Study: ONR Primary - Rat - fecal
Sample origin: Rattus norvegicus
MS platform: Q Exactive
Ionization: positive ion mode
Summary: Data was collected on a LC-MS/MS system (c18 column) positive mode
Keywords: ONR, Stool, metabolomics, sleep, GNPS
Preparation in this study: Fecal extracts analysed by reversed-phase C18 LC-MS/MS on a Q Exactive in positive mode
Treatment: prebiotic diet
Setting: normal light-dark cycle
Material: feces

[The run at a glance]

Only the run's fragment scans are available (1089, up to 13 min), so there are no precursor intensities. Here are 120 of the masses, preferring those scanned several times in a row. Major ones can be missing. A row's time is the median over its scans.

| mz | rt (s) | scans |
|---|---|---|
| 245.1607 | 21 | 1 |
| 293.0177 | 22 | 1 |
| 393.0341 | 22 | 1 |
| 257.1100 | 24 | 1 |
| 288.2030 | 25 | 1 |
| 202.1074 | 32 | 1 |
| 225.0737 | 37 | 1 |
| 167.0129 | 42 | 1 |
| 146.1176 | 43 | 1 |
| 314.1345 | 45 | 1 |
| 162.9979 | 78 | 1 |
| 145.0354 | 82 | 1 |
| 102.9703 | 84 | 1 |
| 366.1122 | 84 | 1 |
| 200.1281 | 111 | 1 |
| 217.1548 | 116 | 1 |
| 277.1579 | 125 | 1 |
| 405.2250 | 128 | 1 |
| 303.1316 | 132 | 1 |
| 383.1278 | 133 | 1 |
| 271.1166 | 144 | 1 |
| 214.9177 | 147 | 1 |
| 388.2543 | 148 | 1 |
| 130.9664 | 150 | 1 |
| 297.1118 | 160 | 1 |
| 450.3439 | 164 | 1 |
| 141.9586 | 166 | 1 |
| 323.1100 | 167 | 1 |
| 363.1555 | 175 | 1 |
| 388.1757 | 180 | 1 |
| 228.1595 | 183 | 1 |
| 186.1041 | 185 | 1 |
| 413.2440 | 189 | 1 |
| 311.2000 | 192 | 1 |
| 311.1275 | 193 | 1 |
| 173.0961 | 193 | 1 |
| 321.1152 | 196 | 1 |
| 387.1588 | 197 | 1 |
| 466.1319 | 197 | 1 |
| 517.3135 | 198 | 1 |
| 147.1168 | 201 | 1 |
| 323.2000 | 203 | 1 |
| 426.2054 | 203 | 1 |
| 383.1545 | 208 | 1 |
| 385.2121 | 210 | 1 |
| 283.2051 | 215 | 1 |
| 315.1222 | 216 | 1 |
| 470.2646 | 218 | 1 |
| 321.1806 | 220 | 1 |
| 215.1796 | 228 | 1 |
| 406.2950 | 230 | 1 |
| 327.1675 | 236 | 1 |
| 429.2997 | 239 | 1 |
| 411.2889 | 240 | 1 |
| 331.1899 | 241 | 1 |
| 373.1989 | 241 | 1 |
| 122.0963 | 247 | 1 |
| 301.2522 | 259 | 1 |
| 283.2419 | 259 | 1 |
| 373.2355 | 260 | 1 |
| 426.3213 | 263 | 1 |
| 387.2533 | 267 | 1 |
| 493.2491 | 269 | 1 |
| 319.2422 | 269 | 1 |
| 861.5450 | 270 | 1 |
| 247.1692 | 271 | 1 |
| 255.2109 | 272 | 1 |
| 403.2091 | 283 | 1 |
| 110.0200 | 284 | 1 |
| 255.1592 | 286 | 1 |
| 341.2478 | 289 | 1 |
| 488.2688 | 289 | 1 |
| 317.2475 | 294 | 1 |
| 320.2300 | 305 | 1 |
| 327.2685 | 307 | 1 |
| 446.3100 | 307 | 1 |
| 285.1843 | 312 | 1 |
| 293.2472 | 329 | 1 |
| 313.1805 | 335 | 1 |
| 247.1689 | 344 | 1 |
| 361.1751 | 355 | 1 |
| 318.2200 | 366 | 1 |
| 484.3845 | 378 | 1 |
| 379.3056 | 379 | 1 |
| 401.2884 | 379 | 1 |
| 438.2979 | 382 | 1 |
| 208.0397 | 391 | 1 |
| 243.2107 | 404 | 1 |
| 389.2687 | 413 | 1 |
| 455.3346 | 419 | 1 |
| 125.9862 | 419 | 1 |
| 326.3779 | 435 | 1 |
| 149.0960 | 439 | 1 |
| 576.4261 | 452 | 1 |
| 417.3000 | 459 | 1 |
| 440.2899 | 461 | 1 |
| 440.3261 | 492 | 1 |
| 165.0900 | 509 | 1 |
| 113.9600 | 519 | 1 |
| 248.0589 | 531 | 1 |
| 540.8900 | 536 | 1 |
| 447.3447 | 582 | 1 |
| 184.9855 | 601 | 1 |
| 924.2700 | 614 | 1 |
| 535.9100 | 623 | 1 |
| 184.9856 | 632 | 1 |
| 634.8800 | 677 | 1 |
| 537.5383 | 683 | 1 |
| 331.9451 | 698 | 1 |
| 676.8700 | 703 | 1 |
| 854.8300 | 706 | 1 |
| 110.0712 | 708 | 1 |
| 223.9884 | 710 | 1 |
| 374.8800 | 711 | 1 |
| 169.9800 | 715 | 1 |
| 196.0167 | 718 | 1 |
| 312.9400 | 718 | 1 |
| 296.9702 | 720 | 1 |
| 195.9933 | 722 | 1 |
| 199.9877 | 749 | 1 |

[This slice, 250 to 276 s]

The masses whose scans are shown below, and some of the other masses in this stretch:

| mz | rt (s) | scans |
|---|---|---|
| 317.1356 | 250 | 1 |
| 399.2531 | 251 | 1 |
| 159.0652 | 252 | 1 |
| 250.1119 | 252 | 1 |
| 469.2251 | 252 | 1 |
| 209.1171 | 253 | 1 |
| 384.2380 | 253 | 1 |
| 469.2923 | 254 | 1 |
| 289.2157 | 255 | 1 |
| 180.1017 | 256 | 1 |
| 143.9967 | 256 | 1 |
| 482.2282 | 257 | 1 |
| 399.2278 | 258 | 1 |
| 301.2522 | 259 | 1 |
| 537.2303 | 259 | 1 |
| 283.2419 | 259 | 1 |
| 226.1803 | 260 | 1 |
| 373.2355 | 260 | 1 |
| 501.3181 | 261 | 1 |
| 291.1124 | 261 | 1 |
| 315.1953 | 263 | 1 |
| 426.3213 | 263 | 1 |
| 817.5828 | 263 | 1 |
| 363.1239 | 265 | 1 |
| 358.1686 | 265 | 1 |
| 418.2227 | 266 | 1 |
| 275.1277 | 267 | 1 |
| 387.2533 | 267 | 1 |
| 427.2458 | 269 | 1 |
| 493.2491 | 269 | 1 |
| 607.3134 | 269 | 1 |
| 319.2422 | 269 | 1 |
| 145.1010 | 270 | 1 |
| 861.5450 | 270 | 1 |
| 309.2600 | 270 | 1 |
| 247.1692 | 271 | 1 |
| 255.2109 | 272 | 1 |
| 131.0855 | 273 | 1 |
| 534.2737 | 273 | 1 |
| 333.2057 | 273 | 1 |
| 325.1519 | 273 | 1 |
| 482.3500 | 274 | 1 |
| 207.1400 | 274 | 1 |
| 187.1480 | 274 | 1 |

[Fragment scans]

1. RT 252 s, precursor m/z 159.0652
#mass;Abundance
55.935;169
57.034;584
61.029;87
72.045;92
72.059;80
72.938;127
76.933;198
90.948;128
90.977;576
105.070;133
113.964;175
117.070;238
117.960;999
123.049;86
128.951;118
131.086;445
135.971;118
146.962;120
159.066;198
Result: Best ion formula, uncertain: C7H11O4+. A better scan would help confirm this.

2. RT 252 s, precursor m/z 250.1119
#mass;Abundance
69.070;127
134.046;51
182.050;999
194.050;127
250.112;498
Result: [M+H]+ of C11H15N5S; best candidate, uncertain: N-(3-methylbut-2-enyl)-2-methylsulfanyl-7H-purin-6-amine, CSc1nc(NCC=C(C)C)c2[nH]cnc2n1.
Chance of each structure for C11H15N5S [M+H]+: N-(3-methylbut-2-enyl)-2-methylsulfanyl-7H-purin-6-amine, CSc1nc(NCC=C(C)C)c2[nH]cnc2n1 62%; something else 38%
Peak formulas, by exact mass: 250.112 = precursor; 194.050 = C7H8N5S+ (loss of C4H8); 182.050 = C6H8N5S+ (loss of C5H8); 134.046 = C5H4N5+; 69.070 = C5H9+

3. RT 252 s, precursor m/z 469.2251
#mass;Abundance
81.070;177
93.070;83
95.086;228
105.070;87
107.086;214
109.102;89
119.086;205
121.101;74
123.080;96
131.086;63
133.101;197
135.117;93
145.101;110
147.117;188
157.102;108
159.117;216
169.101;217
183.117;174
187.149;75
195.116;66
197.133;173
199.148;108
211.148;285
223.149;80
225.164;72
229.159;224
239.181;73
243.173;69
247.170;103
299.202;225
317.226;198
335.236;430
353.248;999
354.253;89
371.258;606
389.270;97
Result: Best ion formula, uncertain: C24H37O7S+.
Chance of each structure for C24H38O8S [M+H-H2O]+: CC(CCC(=O)O)C1CCC2C3C(OS(=O)(=O)O)CC4CC(=O)CCC4(C)C3CC(O)C12C 48%; something else 52%
Peak formulas, by exact mass: 389.270 = C24H37O4+ (loss of SO3); 371.258 = C24H35O3+ (loss of H2O4S); 299.202 = C20H27O2+; 247.170 = C16H23O2+; 239.181 = C18H23+; 229.159 = C16H21O+; 225.164 = C17H21+; 223.149 = C17H19+; 211.148 = C16H19+; 199.148 = C15H19+; 197.133 = C15H17+; 187.149 = C14H19+; 183.117 = C14H15+; 169.101 = C13H13+; 159.117 = C12H15+; 157.102 = C12H13+; 147.117 = C11H15+; 145.101 = C11H13+; 135.117 = C10H15+; 133.101 = C10H13+; 131.086 = C10H11+; 123.080 = C8H11O+; 121.101 = C9H13+; 119.086 = C9H11+; 109.102 = C8H13+; 107.086 = C8H11+; 105.070 = C8H9+; 95.086 = C7H11+; 93.070 = C7H9+; 81.070 = C6H9+

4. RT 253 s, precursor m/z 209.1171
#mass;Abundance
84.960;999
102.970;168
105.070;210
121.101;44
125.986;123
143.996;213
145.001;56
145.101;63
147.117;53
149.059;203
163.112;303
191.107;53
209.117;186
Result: Ion formula C12H17O3+; adduct and structure open. A better scan would help confirm this. Some main peaks are unassigned, so the spectrum may be mixed.

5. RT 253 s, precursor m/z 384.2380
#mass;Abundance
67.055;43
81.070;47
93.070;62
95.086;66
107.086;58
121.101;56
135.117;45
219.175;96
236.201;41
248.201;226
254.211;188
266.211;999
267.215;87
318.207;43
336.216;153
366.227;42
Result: Best ion formula, uncertain: C20H34NO6+.
Peak formulas, by exact mass: 366.227 = C20H32NO5+ (loss of H2O); 336.216 = C19H30NO4+ (loss of CH4O2); 318.207 = C19H28NO3+; 266.211 = C16H28NO2+; 254.211 = C15H28NO2+; 248.201 = C16H26NO+; 236.201 = C15H26NO+; 219.175 = C15H23O+; 135.117 = C10H15+; 121.101 = C9H13+; 107.086 = C8H11+; 95.086 = C7H11+; 93.070 = C7H9+; 81.070 = C6H9+; 67.055 = C5H7+

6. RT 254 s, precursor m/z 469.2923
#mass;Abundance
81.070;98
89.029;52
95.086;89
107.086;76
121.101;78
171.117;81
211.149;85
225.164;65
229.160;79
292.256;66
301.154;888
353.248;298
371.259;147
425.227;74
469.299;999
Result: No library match. No formula scored well. By mass alone: 171.117 C13H15+, 121.101 C9H13+, 95.086 C7H11+, 81.070 C6H9+.

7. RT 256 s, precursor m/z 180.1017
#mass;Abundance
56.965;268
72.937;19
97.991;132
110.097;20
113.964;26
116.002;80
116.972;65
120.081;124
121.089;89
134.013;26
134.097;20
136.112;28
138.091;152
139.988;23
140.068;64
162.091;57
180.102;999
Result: Ion formula C10H14NO2+; adduct and structure open.

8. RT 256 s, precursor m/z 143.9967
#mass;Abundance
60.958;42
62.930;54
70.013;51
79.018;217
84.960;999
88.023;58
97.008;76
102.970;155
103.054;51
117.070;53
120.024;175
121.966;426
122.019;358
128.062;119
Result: Likely inorganic or metal-containing ion. A better scan would help confirm this.

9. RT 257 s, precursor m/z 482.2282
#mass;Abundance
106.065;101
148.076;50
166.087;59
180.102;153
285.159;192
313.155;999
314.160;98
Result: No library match. No formula scored well. By mass alone: 166.087 C9H12NO2+, 106.065 C7H8N+.

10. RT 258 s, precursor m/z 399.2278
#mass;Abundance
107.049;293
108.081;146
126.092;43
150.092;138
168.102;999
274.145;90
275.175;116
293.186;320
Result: C23H31N2O4+; most likely C23H30N2O4 as [M+H]+. No structure assigned.
Peak formulas, by exact mass: 293.186 = C16H25N2O3+; 275.175 = C16H23N2O2+; 274.145 = C16H20NO3+; 168.102 = C9H14NO2+; 150.092 = C9H12NO+; 126.092 = C7H12NO+; 108.081 = C7H10N+; 107.049 = C7H7O+

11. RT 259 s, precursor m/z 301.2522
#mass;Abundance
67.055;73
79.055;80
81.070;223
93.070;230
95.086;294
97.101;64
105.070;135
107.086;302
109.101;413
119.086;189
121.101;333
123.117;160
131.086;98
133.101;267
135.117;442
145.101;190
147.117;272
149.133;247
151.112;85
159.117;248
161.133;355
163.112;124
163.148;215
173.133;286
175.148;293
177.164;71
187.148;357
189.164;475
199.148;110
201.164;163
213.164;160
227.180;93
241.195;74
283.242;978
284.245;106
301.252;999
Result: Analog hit: Androsterone | CC12CCC3C(CCC4CC(O)CCC43C)C1CCC2=O | [M+H-H2O]+ | delta +28.0313 | +C2H4. That gives C21H33O+. The link is tentative.
Peak formulas, by exact mass: 301.252 = precursor; 283.242 = C21H31+ (loss of H2O); 241.195 = C18H25+ (loss of C3H8O); 227.180 = C17H23+ (loss of C4H10O); 213.164 = C16H21+ (loss of C5H12O); 201.164 = C15H21+; 199.148 = C15H19+; 189.164 = C14H21+; 187.148 = C14H19+; 177.164 = C13H21+; 175.148 = C13H19+; 173.133 = C13H17+; 163.148 = C12H19+; 163.112 = C11H15O+; 161.133 = C12H17+; 159.117 = C12H15+; 151.112 = C10H15O+; 149.133 = C11H17+; 147.117 = C11H15+; 145.101 = C11H13+; 135.117 = C10H15+; 133.101 = C10H13+; 131.086 = C10H11+; 123.117 = C9H15+; 121.101 = C9H13+; 119.086 = C9H11+; 109.101 = C8H13+; 107.086 = C8H11+; 105.070 = C8H9+; 97.101 = C7H13+; 95.086 = C7H11+; 93.070 = C7H9+; 81.070 = C6H9+; 79.055 = C6H7+; 67.055 = C5H7+

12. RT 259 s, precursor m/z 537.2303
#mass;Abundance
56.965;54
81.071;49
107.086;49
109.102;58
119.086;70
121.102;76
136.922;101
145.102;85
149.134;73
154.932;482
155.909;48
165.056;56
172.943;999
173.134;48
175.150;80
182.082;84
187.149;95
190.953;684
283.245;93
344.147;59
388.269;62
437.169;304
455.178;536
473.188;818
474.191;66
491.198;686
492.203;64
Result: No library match. No formula scored well. By mass alone: 145.102 C11H13+, 121.102 C9H13+, 119.086 C9H11+, 109.102 C8H13+.

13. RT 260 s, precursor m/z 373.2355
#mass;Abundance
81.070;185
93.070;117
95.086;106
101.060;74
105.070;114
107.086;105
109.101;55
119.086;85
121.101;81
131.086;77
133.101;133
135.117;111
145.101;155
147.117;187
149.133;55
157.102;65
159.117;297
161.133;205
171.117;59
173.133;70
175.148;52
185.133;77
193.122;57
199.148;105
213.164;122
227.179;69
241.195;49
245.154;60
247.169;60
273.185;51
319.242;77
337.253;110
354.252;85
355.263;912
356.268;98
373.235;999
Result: Best ion formula, uncertain: C21H34NaO4+.
Chance of each structure for C21H34O4 [M+Na]+: Tetrahydrocorticosterone, CC12CC(O)C3C(CCC4CC(O)CCC43C)C1CCC2C(=O)CO 38%; something else 62%
Peak formulas, by exact mass: 373.235 = precursor; 273.185 = C18H25O2+; 247.169 = C16H23O2+; 245.154 = C16H21O2+; 241.195 = C18H25+; 227.179 = C17H23+; 213.164 = C16H21+; 199.148 = C15H19+; 193.122 = C12H17O2+; 185.133 = C14H17+; 175.148 = C13H19+; 173.133 = C13H17+; 171.117 = C13H15+; 161.133 = C12H17+; 159.117 = C12H15+; 157.102 = C12H13+; 149.133 = C11H17+; 147.117 = C11H15+; 145.101 = C11H13+; 135.117 = C10H15+; 133.101 = C10H13+; 131.086 = C10H11+; 121.101 = C9H13+; 119.086 = C9H11+; 109.101 = C8H13+; 107.086 = C8H11+; 105.070 = C8H9+; 101.060 = C5H9O2+; 95.086 = C7H11+; 93.070 = C7H9+; 81.070 = C6H9+

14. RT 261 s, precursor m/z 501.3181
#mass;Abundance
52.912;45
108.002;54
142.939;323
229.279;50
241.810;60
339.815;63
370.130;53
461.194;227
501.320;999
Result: Best ion formula, uncertain: C28H46NaO6+. A better scan would help confirm this.

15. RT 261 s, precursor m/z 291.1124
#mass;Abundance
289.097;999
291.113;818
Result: Best ion formula, uncertain: C18H15N2O2+. A better scan would help confirm this.

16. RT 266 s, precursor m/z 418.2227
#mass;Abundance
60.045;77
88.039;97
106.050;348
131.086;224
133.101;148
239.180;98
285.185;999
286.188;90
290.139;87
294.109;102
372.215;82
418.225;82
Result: Ion formula C23H32NO6+; adduct and structure open. Likely class: Prenol lipids.
Peak formulas, by exact mass: 418.225 = precursor; 294.109 = C15H18O6+•; 290.139 = C16H20NO4+; 285.185 = C19H25O2+; 239.180 = C18H23+; 133.101 = C10H13+; 131.086 = C10H11+; 106.050 = C3H8NO3+; 88.039 = C3H6NO2+; 60.045 = C2H6NO+

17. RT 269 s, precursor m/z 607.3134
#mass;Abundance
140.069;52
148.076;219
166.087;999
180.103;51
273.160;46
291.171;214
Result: Ion formula C33H43N4O7+; adduct and structure open. Likely class: Tetrapyrroles and derivatives.
Peak formulas, by exact mass: 291.171 = C16H23N2O3+; 273.160 = C16H21N2O2+; 180.103 = C10H14NO2+; 166.087 = C9H12NO2+; 148.076 = C9H10NO+

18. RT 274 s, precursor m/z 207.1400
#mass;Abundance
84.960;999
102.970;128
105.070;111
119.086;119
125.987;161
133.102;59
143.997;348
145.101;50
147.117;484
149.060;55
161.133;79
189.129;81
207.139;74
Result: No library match. No formula scored well. By mass alone: 161.133 C12H17+, 147.117 C11H15+, 145.101 C11H13+, 133.102 C10H13+, 105.070 C8H9+.

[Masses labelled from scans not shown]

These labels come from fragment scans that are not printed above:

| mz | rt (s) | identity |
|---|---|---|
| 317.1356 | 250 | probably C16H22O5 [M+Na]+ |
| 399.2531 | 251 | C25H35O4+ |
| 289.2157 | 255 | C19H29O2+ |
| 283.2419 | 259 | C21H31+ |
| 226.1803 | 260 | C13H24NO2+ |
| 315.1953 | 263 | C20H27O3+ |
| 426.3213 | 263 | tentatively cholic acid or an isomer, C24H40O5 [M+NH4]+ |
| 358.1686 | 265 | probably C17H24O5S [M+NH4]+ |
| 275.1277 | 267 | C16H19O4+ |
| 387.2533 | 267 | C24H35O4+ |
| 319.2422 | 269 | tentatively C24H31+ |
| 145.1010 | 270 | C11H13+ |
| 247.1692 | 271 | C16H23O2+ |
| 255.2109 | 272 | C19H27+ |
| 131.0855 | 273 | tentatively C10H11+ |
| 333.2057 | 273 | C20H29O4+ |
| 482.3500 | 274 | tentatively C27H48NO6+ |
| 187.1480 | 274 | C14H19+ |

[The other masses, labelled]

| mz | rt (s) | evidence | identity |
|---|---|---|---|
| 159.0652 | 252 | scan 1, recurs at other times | tentatively C7H11O4+ (perhaps background, or a peak's tail) |
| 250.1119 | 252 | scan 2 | tentatively N-(3-methylbut-2-enyl)-2-methylsulfanyl-7H-purin-6-amine, C11H15N5S [M+H]+ |
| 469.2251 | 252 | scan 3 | tentatively C24H37O7S+ |
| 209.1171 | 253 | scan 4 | probably C12H17O3+ (the spectrum may be mixed) |
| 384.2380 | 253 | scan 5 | tentatively C20H34NO6+ |
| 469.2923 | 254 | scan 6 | unassigned |
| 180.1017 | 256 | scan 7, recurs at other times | probably C10H14NO2+ (perhaps background, or a peak's tail) |
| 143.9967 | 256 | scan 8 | probably an inorganic or metal-containing ion |
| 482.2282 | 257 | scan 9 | unassigned |
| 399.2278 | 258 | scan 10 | probably C23H30N2O4 [M+H]+ |
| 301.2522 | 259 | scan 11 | C21H33O+ |
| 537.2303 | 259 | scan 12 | unassigned |
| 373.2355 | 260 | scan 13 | tentatively C21H34NaO4+ |
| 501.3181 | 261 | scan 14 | tentatively C28H46NaO6+ |
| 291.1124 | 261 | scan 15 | tentatively C18H15N2O2+ |
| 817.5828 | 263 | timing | probably [2M+H]+ of the molecule that gives 426.3213 (tentatively cholic acid or an isomer) |
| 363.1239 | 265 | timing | probably [M+Na]+ of the molecule that gives 358.1686 (C17H24O5S) |
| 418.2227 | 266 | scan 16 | C23H32NO6+ |
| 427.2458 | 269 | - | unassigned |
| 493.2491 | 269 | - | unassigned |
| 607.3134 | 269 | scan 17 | C33H43N4O7+ |
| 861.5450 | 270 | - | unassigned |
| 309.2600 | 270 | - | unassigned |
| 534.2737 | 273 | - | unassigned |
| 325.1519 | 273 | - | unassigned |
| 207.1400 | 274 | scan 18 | unassigned |

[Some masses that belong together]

- At 263 s, 2 masses probably come from one molecule, tentatively cholic acid or an isomer (C24H40O5): 426.3213 [M+NH4]+ and 817.5828 [2M+H]+.
- At 265 s, 2 masses probably come from one molecule, C17H24O5S: 358.1686 [M+NH4]+ and 363.1239 [M+Na]+.